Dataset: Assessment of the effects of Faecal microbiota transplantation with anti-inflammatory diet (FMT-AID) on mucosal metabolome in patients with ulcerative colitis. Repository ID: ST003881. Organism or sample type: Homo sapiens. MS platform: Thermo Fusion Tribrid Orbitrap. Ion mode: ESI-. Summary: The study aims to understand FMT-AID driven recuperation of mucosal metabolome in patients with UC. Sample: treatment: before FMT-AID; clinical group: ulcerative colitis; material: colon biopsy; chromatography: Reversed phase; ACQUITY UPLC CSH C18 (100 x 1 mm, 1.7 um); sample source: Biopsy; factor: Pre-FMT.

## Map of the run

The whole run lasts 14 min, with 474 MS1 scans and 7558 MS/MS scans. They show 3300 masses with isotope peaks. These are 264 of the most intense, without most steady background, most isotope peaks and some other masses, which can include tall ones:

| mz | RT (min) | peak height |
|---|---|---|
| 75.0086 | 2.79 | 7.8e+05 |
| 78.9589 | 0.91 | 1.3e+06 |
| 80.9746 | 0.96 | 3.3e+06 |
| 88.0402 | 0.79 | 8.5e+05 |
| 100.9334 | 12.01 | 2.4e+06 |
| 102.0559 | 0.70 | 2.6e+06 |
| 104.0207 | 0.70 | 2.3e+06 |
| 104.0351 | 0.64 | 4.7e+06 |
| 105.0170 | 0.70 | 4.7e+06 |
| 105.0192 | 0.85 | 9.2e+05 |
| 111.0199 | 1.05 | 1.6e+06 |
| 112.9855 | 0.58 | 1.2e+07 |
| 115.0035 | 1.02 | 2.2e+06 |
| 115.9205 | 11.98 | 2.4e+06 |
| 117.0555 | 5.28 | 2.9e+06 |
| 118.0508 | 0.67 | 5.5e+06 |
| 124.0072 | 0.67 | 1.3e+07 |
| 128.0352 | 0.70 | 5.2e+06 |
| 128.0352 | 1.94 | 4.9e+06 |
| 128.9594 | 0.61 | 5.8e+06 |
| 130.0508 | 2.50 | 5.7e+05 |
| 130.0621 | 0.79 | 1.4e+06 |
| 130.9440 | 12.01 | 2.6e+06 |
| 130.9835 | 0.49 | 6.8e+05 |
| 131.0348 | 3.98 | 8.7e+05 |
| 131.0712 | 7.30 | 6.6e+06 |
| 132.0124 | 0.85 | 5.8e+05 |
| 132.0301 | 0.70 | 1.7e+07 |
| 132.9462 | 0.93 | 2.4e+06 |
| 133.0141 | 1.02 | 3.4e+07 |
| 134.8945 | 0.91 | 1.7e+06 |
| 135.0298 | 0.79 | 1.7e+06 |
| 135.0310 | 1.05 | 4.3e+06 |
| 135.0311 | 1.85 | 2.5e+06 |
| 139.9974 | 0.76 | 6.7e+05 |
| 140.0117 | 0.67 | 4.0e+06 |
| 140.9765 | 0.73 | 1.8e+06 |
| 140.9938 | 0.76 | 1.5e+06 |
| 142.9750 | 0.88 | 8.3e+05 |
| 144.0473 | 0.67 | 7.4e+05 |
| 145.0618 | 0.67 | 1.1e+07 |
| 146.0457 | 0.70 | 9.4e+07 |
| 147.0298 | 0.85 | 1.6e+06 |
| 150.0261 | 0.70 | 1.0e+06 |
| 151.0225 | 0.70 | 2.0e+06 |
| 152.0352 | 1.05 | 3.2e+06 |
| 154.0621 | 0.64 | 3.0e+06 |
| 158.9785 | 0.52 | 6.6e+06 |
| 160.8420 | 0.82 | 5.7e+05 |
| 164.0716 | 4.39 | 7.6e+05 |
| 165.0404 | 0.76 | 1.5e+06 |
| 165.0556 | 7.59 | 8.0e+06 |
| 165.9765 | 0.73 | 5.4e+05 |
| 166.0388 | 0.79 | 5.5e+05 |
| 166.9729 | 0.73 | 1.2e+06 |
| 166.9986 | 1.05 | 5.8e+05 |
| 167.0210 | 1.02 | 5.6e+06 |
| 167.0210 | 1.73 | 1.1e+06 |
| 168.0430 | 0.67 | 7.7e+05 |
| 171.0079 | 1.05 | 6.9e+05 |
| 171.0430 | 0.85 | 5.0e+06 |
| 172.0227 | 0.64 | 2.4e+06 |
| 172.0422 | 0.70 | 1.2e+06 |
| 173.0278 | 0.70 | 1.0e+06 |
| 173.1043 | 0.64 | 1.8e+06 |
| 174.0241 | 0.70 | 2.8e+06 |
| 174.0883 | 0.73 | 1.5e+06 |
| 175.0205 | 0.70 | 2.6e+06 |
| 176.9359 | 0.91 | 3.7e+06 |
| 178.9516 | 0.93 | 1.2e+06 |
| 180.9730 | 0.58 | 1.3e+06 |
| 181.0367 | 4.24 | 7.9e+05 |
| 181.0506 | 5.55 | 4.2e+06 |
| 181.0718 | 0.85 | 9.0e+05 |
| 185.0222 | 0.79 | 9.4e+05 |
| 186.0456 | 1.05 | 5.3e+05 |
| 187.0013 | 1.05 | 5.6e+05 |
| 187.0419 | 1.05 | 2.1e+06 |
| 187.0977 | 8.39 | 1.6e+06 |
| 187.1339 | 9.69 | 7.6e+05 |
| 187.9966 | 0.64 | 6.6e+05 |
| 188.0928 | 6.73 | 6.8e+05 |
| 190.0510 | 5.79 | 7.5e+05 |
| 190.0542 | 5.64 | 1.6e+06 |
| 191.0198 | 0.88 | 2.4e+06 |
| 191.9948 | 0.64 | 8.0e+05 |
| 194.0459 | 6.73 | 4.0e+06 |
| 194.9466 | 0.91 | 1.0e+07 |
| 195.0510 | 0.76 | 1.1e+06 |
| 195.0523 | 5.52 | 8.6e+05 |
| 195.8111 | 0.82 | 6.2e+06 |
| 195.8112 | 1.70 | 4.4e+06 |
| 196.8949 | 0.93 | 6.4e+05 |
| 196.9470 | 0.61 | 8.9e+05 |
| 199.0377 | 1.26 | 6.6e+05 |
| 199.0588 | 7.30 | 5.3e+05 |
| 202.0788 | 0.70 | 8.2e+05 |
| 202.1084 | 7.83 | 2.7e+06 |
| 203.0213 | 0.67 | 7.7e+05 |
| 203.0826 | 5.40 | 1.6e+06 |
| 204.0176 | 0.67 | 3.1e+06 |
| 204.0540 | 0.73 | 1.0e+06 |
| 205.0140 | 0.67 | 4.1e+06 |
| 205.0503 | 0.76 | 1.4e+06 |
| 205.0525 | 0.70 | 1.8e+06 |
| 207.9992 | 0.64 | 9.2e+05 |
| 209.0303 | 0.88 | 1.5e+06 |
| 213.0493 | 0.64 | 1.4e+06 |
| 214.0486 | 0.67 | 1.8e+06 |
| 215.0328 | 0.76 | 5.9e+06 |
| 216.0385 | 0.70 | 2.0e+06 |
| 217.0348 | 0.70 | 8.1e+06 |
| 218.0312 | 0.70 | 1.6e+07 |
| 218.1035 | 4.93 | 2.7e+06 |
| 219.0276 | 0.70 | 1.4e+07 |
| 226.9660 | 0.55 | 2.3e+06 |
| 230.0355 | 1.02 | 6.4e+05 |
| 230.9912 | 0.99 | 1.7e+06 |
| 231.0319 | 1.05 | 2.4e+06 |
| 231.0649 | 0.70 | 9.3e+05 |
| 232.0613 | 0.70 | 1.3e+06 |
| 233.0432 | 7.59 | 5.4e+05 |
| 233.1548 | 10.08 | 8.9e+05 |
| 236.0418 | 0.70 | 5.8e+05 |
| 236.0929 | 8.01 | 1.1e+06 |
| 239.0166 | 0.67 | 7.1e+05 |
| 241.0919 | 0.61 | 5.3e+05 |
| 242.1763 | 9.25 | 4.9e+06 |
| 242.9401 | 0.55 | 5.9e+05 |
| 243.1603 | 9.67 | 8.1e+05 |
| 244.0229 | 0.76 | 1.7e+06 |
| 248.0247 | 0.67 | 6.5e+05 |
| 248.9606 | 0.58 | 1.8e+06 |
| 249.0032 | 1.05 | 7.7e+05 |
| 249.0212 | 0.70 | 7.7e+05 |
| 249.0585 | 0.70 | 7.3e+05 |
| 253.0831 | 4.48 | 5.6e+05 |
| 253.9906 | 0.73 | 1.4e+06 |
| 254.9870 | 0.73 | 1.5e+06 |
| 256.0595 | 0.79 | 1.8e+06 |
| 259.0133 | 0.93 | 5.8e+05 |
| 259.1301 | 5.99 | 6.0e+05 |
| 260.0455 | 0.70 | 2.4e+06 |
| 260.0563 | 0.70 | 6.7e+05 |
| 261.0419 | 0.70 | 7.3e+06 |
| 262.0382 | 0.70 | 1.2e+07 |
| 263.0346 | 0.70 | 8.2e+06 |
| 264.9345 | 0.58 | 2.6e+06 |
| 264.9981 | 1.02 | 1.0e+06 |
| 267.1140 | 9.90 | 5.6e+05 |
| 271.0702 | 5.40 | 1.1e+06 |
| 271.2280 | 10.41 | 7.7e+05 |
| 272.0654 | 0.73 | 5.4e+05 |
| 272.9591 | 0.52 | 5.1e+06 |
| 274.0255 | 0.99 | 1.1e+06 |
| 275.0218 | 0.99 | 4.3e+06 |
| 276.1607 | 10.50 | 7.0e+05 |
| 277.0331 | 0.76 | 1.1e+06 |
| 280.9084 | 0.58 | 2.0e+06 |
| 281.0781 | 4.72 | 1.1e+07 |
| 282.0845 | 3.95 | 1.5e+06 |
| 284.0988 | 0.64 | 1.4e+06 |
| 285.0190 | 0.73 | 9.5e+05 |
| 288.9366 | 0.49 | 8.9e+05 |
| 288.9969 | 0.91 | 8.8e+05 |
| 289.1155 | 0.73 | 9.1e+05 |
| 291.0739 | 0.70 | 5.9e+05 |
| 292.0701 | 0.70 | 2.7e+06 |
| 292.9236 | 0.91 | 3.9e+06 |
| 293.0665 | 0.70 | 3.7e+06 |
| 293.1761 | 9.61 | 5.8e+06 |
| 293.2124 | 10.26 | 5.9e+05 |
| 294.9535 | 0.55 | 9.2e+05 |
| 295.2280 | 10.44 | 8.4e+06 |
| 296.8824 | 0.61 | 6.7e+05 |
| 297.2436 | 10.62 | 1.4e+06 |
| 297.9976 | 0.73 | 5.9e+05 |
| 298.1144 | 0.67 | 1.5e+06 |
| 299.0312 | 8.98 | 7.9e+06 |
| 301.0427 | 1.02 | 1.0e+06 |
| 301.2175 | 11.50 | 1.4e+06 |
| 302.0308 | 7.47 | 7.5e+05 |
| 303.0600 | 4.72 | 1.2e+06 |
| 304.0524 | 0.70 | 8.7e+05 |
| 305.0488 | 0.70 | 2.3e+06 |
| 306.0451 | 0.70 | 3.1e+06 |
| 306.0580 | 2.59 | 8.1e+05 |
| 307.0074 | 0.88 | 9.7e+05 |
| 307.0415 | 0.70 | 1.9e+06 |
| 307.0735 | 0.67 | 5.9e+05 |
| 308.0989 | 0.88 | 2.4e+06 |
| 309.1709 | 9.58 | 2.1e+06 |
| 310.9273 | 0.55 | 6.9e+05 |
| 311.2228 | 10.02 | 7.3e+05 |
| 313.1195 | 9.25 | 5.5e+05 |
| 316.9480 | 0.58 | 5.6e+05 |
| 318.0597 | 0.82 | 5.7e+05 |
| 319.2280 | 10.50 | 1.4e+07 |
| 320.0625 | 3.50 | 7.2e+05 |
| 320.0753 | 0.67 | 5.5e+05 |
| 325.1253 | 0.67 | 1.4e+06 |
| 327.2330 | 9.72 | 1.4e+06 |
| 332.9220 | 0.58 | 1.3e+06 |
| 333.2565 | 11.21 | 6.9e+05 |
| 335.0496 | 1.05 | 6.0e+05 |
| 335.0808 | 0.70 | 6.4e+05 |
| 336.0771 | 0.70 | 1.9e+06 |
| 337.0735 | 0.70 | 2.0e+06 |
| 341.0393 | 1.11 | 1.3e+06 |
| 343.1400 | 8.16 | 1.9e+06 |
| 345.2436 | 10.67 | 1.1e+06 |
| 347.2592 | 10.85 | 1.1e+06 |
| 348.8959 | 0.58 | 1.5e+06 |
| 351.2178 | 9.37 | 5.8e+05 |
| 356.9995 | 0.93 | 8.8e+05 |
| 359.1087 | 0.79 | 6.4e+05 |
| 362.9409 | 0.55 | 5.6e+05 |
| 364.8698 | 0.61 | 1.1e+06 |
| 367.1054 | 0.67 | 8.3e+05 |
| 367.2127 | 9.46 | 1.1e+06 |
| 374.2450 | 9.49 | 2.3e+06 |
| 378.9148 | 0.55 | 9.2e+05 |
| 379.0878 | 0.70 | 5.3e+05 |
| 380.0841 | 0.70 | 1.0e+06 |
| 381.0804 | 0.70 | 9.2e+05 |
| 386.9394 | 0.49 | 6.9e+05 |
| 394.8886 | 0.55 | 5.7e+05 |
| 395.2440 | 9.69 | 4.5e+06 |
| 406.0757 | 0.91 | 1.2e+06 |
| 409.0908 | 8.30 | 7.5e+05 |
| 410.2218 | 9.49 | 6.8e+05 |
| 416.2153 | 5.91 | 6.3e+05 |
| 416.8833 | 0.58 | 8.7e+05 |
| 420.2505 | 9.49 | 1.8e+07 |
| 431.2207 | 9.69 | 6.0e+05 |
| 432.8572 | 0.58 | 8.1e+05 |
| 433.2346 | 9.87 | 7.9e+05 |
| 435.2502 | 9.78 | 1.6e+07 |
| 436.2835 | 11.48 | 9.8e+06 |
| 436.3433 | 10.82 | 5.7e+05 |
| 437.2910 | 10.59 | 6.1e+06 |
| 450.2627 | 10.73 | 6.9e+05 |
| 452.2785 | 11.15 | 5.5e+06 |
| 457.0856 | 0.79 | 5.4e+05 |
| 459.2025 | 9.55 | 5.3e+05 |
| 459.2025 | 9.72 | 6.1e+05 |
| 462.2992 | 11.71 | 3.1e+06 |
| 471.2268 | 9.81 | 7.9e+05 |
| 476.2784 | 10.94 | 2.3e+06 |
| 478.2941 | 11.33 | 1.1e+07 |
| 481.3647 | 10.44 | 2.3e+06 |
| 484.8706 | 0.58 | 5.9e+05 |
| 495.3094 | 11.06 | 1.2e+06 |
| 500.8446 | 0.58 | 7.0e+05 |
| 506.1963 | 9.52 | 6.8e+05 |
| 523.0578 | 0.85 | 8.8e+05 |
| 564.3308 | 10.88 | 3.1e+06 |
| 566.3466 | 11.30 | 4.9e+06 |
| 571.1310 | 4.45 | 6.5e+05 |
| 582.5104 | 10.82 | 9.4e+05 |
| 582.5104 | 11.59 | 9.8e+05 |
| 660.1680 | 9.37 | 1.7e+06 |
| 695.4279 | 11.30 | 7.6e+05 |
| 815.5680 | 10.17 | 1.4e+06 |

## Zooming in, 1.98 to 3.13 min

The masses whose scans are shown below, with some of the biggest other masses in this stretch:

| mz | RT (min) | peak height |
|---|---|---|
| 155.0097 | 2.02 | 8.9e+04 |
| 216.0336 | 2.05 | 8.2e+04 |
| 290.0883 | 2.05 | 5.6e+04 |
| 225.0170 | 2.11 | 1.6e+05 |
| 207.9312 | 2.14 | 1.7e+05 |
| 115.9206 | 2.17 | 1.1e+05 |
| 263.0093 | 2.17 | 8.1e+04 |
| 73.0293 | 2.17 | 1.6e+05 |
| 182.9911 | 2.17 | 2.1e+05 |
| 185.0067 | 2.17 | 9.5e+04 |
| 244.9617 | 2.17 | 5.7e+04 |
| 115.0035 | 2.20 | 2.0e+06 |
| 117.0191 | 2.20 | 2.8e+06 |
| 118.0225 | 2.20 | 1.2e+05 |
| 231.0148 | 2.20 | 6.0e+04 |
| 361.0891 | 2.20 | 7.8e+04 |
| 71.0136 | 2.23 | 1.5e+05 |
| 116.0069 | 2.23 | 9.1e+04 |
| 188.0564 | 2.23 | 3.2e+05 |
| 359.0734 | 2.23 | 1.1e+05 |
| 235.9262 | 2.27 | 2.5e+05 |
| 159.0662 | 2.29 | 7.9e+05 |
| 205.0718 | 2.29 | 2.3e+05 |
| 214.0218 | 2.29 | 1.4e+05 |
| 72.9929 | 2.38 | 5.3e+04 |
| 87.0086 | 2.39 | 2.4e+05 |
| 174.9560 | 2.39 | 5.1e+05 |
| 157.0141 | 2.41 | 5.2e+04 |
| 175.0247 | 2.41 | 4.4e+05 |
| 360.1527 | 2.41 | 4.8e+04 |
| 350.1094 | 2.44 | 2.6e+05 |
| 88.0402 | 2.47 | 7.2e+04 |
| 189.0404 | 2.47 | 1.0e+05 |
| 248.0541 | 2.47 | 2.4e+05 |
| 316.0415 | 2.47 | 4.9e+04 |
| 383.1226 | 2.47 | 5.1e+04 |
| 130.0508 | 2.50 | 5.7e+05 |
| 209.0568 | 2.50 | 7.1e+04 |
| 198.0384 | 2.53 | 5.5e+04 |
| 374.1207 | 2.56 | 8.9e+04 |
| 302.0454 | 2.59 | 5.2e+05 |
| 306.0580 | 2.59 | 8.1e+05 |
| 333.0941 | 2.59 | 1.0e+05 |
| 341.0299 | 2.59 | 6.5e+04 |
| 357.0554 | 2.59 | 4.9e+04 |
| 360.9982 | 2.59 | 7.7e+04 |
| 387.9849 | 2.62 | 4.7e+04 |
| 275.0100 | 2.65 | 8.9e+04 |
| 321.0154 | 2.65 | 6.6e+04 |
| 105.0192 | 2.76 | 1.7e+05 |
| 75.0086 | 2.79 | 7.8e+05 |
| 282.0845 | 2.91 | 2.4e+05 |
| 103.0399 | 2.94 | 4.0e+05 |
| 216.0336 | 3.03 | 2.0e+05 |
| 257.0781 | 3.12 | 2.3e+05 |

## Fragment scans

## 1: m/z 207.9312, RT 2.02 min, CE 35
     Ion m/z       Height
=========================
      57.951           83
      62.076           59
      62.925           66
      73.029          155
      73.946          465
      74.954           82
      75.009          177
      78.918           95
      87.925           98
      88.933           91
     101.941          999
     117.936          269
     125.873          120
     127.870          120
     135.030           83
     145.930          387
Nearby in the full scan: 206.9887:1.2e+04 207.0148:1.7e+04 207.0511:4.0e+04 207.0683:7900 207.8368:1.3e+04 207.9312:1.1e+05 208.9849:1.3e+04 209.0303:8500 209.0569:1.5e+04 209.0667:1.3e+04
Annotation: Likely inorganic or metal-containing ion. (p = 0.80)

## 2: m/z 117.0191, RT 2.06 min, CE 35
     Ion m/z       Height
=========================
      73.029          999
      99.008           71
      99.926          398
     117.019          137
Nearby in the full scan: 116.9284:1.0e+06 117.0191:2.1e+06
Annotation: Likely Succinic acid, O=C(O)CCC(=O)O (C4H6O4, [M-H]-). (p = 0.75).
Candidates for C4H6O4 [M-H]-, with the chance of each: Succinic acid, O=C(O)CCC(=O)O 75%; none of these 25%
Assigned peaks: m/z 117.019 C4H5O4- (precursor); m/z 99.008 C4H3O3- loss of H2O; m/z 73.029 C3H5O2- loss of CO2

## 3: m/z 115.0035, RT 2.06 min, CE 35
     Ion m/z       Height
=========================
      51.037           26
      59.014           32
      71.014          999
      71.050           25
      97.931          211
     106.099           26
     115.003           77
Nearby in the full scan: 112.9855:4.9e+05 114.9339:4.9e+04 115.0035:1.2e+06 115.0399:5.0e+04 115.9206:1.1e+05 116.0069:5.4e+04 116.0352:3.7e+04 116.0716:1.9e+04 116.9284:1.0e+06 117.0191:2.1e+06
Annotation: [M-H]- of C4H4O4; best candidate, uncertain: Fumaric acid, O=C(O)C=CC(=O)O. (p = 0.67).
Candidates for C4H4O4 [M-H]-, with the chance of each: Fumaric acid, O=C(O)C=CC(=O)O 67%; none of these 33%
Assigned peaks: m/z 115.003 C4H3O4- (precursor); m/z 71.014 C3H3O2- loss of CO2

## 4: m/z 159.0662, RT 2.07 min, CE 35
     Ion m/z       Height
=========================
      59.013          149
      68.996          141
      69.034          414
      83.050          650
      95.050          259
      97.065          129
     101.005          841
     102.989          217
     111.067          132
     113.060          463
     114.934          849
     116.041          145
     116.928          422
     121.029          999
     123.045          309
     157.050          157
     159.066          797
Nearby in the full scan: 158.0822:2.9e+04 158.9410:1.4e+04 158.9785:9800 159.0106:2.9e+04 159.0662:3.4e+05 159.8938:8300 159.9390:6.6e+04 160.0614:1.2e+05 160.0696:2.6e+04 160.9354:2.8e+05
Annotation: Composition C7H11O4-; not identified further.

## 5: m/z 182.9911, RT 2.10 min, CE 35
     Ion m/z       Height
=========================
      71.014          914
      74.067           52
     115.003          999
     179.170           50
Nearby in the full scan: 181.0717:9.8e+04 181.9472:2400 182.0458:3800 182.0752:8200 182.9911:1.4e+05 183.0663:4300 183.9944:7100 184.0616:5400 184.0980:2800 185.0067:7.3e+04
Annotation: Appears at about the same time as scan 3, and the two masses fit one molecule, C4H4O4, as [M-H]- there and [M-H+HCOONa]- here. [M-H+HCOONa]- of C4H4O4; best candidate, uncertain: Fumaric acid, O=C(O)C=CC(=O)O. Another ion of the same compound would help confirm this. (p = 0.62).
Assigned peaks: m/z 115.003 C4H3O4- loss of CHNaO2; m/z 71.014 C3H3O2- loss of C2HNaO4

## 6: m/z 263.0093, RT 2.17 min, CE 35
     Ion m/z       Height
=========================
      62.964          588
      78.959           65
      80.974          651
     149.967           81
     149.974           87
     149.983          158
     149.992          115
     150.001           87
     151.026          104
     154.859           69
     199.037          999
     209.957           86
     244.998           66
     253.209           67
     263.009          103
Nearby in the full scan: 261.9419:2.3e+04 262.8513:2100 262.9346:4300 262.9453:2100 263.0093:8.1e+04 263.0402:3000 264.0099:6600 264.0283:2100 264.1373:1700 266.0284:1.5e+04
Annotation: Best ion formula, uncertain: C5H13O8P2-.

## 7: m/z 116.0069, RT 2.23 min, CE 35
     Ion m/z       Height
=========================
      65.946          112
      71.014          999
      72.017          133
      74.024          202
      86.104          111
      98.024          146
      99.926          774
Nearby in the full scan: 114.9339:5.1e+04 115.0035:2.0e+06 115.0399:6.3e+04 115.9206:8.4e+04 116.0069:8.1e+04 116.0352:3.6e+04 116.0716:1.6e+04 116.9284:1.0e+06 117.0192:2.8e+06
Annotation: Composition C4H3O4-; not identified further. The selected precursor is its M+1 isotope peak. The spectrum may be mixed.

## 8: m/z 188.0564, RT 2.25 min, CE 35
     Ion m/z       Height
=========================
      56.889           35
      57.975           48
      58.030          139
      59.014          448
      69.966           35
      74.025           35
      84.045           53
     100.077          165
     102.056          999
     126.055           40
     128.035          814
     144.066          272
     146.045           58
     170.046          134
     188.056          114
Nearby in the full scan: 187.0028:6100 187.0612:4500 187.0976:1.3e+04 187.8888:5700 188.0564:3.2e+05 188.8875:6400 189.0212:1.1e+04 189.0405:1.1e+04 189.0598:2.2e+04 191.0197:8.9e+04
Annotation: N-acetyl-dl-glutamic acid, C7H11NO5, [M-H]-, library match (level 2). SMILES C(C)(=O)NC(CCC(=O)O)C(=O)O.
Assigned peaks: m/z 188.056 C7H10NO5- (precursor); m/z 170.046 C7H8NO4- loss of H2O; m/z 146.045 C5H8NO4- loss of C2H2O; m/z 144.066 C6H10NO3- loss of CO2; m/z 128.035 C5H6NO3- loss of C2H4O2; m/z 126.055 C6H8NO2- loss of CH2O3; m/z 102.056 C4H8NO2- loss of C3H2O3; m/z 100.077 C5H10NO- loss of C2O4; m/z 84.045 C4H6NO- loss of C3H4O4; m/z 59.014 C2H3O2- acetate or sugar cross-ring ion; m/z 58.030 C2H4NO- loss of C5H6O4

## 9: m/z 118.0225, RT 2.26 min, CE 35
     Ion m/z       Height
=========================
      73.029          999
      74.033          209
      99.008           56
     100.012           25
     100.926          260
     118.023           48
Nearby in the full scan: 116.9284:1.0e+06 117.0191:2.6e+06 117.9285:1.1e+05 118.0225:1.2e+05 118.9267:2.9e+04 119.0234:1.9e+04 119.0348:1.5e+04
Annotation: No confident formula. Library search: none. The spectrum may be mixed.

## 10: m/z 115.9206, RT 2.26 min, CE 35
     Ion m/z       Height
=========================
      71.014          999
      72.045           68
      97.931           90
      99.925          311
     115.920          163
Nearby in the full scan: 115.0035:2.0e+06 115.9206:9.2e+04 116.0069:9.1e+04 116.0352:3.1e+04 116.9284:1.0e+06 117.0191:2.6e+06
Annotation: Likely inorganic or metal-containing ion. A better scan would help confirm this. (p = 0.78) The spectrum may be mixed.

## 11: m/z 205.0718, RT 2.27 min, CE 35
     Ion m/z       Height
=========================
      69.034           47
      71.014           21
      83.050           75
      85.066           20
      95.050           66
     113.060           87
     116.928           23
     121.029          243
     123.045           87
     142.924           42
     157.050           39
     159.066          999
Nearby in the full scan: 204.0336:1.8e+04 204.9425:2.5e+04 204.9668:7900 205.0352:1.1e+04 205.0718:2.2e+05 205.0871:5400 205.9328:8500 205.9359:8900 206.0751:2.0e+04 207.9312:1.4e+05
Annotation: Composition C8H13O6-; not identified further. (p = 1.00).
Assigned peaks: m/z 159.066 C7H11O4- loss of CH2O2; m/z 123.045 C7H7O2-; m/z 121.029 C7H5O2-; m/z 113.060 C6H9O2- loss of C2H4O4; m/z 95.050 C6H7O- loss of C2H6O5; m/z 83.050 C5H7O- loss of C3H6O5; m/z 69.034 C4H5O- loss of C4H8O5

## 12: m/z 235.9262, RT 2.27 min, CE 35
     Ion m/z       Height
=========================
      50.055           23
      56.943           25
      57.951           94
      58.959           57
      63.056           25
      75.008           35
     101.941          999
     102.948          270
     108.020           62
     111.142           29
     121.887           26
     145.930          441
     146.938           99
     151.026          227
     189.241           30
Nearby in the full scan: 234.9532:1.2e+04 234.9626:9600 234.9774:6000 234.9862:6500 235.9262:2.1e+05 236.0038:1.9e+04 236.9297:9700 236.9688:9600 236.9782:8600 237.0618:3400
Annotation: Likely inorganic or metal-containing ion. (p = 0.80)

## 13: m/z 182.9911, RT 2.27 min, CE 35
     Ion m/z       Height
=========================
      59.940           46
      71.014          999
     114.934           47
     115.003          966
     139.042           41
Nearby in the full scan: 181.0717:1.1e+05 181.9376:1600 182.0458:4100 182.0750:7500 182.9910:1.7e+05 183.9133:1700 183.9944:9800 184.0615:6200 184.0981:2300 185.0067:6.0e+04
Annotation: This mass peaks at the same time as that of scan 3, and the two masses fit one molecule, C4H4O4, as [M-H]- there and [M-H+HCOONa]- here. That would make the ion C5H4NaO6-.
Assigned peaks: m/z 115.003 C4H3O4- loss of CHNaO2; m/z 71.014 C3H3O2- loss of C2HNaO4

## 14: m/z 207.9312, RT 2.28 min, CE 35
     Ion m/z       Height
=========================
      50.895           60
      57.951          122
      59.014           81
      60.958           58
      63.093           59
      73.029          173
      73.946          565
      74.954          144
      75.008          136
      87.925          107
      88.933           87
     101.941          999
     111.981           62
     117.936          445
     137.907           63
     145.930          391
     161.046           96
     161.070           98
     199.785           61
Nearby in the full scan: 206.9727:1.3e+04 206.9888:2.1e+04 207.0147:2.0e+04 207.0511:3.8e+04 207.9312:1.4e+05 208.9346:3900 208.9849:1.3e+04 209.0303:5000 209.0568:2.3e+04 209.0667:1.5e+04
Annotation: Likely inorganic or metal-containing ion. (p = 0.80)

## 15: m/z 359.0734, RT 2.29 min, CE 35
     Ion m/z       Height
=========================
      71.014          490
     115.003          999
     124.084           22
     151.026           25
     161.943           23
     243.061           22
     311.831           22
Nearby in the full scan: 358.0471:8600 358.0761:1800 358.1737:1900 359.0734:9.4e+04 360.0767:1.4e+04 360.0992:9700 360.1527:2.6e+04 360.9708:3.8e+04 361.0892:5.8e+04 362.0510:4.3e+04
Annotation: Best ion formula, uncertain: C13H15N2O10-. (p = 0.60).
Assigned peaks: m/z 115.003 C4H3O4-; m/z 71.014 C3H3O2-

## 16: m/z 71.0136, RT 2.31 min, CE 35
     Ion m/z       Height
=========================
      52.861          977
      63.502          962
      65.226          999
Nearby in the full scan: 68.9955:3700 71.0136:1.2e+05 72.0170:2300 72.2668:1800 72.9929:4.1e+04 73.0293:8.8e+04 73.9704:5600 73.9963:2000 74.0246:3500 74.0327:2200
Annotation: This mass peaks at the same time as that of scan 3, which has this ion among its fragments, so it may be a piece formed before the scan. Going by this scan only: Best ion formula, uncertain: C3H3O2-. Possibly formed in the source. Some main peaks are unassigned, so the spectrum may be mixed.

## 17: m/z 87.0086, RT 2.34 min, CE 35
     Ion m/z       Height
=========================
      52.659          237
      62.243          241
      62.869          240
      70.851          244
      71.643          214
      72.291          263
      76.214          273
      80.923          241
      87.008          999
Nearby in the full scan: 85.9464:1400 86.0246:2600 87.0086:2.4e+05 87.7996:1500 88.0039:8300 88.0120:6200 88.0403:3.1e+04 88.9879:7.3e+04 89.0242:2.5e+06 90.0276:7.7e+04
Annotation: Best ion formula, uncertain: C3H3O3-. A better scan would help confirm this. Some main peaks are unassigned, so the spectrum may be mixed.

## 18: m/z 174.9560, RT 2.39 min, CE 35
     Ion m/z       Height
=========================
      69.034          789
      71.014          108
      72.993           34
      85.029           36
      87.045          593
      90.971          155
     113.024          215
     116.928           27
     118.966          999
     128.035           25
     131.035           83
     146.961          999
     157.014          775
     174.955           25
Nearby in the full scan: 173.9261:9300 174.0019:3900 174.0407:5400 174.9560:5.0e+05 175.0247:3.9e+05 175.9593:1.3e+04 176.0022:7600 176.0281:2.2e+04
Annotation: Mass differences fit CO to 146.961. No confident formula. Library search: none.

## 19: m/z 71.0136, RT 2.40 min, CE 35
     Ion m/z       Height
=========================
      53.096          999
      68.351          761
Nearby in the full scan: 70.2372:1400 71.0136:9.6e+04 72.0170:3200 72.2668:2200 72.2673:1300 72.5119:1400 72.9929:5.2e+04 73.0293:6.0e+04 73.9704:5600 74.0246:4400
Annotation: This mass peaks at the same time as that of scan 3, whose fragments include this mass, so it may be a piece broken off in the ion source. From this scan alone: Composition C3H3O2-; not identified further. Another ion of the same compound would help confirm this. Some main peaks are unassigned, so the spectrum may be mixed.

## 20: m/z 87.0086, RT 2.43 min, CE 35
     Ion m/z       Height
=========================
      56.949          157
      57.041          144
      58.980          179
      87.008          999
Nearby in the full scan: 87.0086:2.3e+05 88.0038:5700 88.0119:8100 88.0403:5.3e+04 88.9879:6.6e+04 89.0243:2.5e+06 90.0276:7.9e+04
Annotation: Best ion formula, uncertain: C3H3O3-. A better scan would help confirm this.

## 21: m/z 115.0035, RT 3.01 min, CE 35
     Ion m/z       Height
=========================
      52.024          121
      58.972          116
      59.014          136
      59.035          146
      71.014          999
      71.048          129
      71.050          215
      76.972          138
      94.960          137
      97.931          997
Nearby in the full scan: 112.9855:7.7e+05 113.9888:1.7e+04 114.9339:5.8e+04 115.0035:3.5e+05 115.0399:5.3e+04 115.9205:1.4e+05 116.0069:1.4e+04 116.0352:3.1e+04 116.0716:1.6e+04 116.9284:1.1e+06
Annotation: Likely Fumaric acid, O=C(O)C=CC(=O)O (C4H4O4, [M-H]-). Some main peaks are unassigned, so the spectrum may be mixed.

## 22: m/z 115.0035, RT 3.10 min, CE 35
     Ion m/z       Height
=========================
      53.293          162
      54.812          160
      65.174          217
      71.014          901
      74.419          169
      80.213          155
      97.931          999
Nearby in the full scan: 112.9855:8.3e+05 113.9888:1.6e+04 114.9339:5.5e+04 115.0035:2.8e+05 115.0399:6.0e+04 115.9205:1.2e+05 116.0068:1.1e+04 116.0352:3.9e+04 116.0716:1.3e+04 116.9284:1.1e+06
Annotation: [M-H]- of C4H4O4; best candidate, uncertain: Fumaric acid, O=C(O)C=CC(=O)O. Some main peaks are unassigned, so the spectrum may be mixed.

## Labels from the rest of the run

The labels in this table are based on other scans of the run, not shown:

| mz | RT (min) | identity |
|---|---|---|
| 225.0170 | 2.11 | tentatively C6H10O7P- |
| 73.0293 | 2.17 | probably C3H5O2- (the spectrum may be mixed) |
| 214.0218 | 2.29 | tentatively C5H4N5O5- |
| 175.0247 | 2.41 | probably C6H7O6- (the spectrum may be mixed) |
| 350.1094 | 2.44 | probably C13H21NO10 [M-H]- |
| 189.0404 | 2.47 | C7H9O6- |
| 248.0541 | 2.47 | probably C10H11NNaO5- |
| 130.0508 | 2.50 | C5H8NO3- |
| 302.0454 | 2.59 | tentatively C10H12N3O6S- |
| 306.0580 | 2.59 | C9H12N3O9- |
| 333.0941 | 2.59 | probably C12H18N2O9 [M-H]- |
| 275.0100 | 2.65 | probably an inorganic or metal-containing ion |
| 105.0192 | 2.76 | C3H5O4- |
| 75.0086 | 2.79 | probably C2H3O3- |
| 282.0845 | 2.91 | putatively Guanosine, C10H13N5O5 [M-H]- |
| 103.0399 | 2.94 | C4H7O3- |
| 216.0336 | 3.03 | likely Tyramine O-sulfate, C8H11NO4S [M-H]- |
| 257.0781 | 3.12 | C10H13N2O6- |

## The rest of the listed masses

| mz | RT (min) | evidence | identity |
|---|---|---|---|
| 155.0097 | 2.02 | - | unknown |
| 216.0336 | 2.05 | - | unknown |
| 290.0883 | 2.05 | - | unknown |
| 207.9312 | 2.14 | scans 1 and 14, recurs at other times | probably an inorganic or metal-containing ion (perhaps background, or a peak's tail) |
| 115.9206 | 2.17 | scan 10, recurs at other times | probably an inorganic or metal-containing ion (perhaps background, or a peak's tail) |
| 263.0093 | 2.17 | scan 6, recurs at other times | tentatively C5H13O8P2- (perhaps background, or a peak's tail) |
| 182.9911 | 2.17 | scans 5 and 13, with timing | probably [M-H+HCOONa]- of the molecule that gives 115.0035 (likely Fumaric acid) |
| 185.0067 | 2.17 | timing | probably [M-H+HCOONa]- of the molecule that gives 117.0191 (likely Succinic acid) |
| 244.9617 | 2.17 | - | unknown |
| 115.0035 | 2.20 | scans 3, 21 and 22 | likely Fumaric acid, C4H4O4 [M-H]- (the spectrum may be mixed) |
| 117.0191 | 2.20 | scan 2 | likely Succinic acid, C4H6O4 [M-H]- |
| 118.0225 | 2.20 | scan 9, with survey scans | probably an isotope peak of 117.0191 |
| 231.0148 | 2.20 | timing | probably [2M-H]- of the molecule that gives 115.0035 (likely Fumaric acid) |
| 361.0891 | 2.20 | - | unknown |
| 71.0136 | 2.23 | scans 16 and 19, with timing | C3H3O2-, probably an in-source fragment of the molecule that gives 115.0035 (likely Fumaric acid) |
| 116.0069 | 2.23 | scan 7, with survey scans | probably an isotope peak of 115.0035 |
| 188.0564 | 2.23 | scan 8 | putatively N-acetyl-dl-glutamic acid, C7H11NO5 [M-H]- |
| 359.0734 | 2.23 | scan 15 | tentatively C13H15N2O10- |
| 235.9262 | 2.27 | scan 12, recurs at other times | probably an inorganic or metal-containing ion (perhaps background, or a peak's tail) |
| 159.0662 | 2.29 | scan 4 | probably C7H11O4- |
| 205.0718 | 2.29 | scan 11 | C8H13O6- |
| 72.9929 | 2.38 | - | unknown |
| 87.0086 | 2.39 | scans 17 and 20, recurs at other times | tentatively C3H3O3- (the spectrum may be mixed) (perhaps background, or a peak's tail) |
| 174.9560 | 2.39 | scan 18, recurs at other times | unknown (perhaps background, or a peak's tail) |
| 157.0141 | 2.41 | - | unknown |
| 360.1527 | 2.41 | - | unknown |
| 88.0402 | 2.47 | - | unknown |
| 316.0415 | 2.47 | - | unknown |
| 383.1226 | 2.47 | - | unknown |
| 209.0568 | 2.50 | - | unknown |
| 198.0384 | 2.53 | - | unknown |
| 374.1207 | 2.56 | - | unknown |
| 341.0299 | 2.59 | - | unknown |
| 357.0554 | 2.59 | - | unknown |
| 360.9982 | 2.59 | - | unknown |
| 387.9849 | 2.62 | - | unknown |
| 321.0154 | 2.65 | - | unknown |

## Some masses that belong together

- At 2.20 min, 2 masses probably come from one molecule, likely Succinic acid (C4H6O4): 117.0191 [M-H]- and 185.0067 [M-H+HCOONa]-.
- At 2.20 min, 4 masses probably come from one molecule, likely Fumaric acid (C4H4O4): 115.0035 [M-H]-, 182.9911 [M-H+HCOONa]-, 231.0148 [2M-H]- and 71.0136 fragment.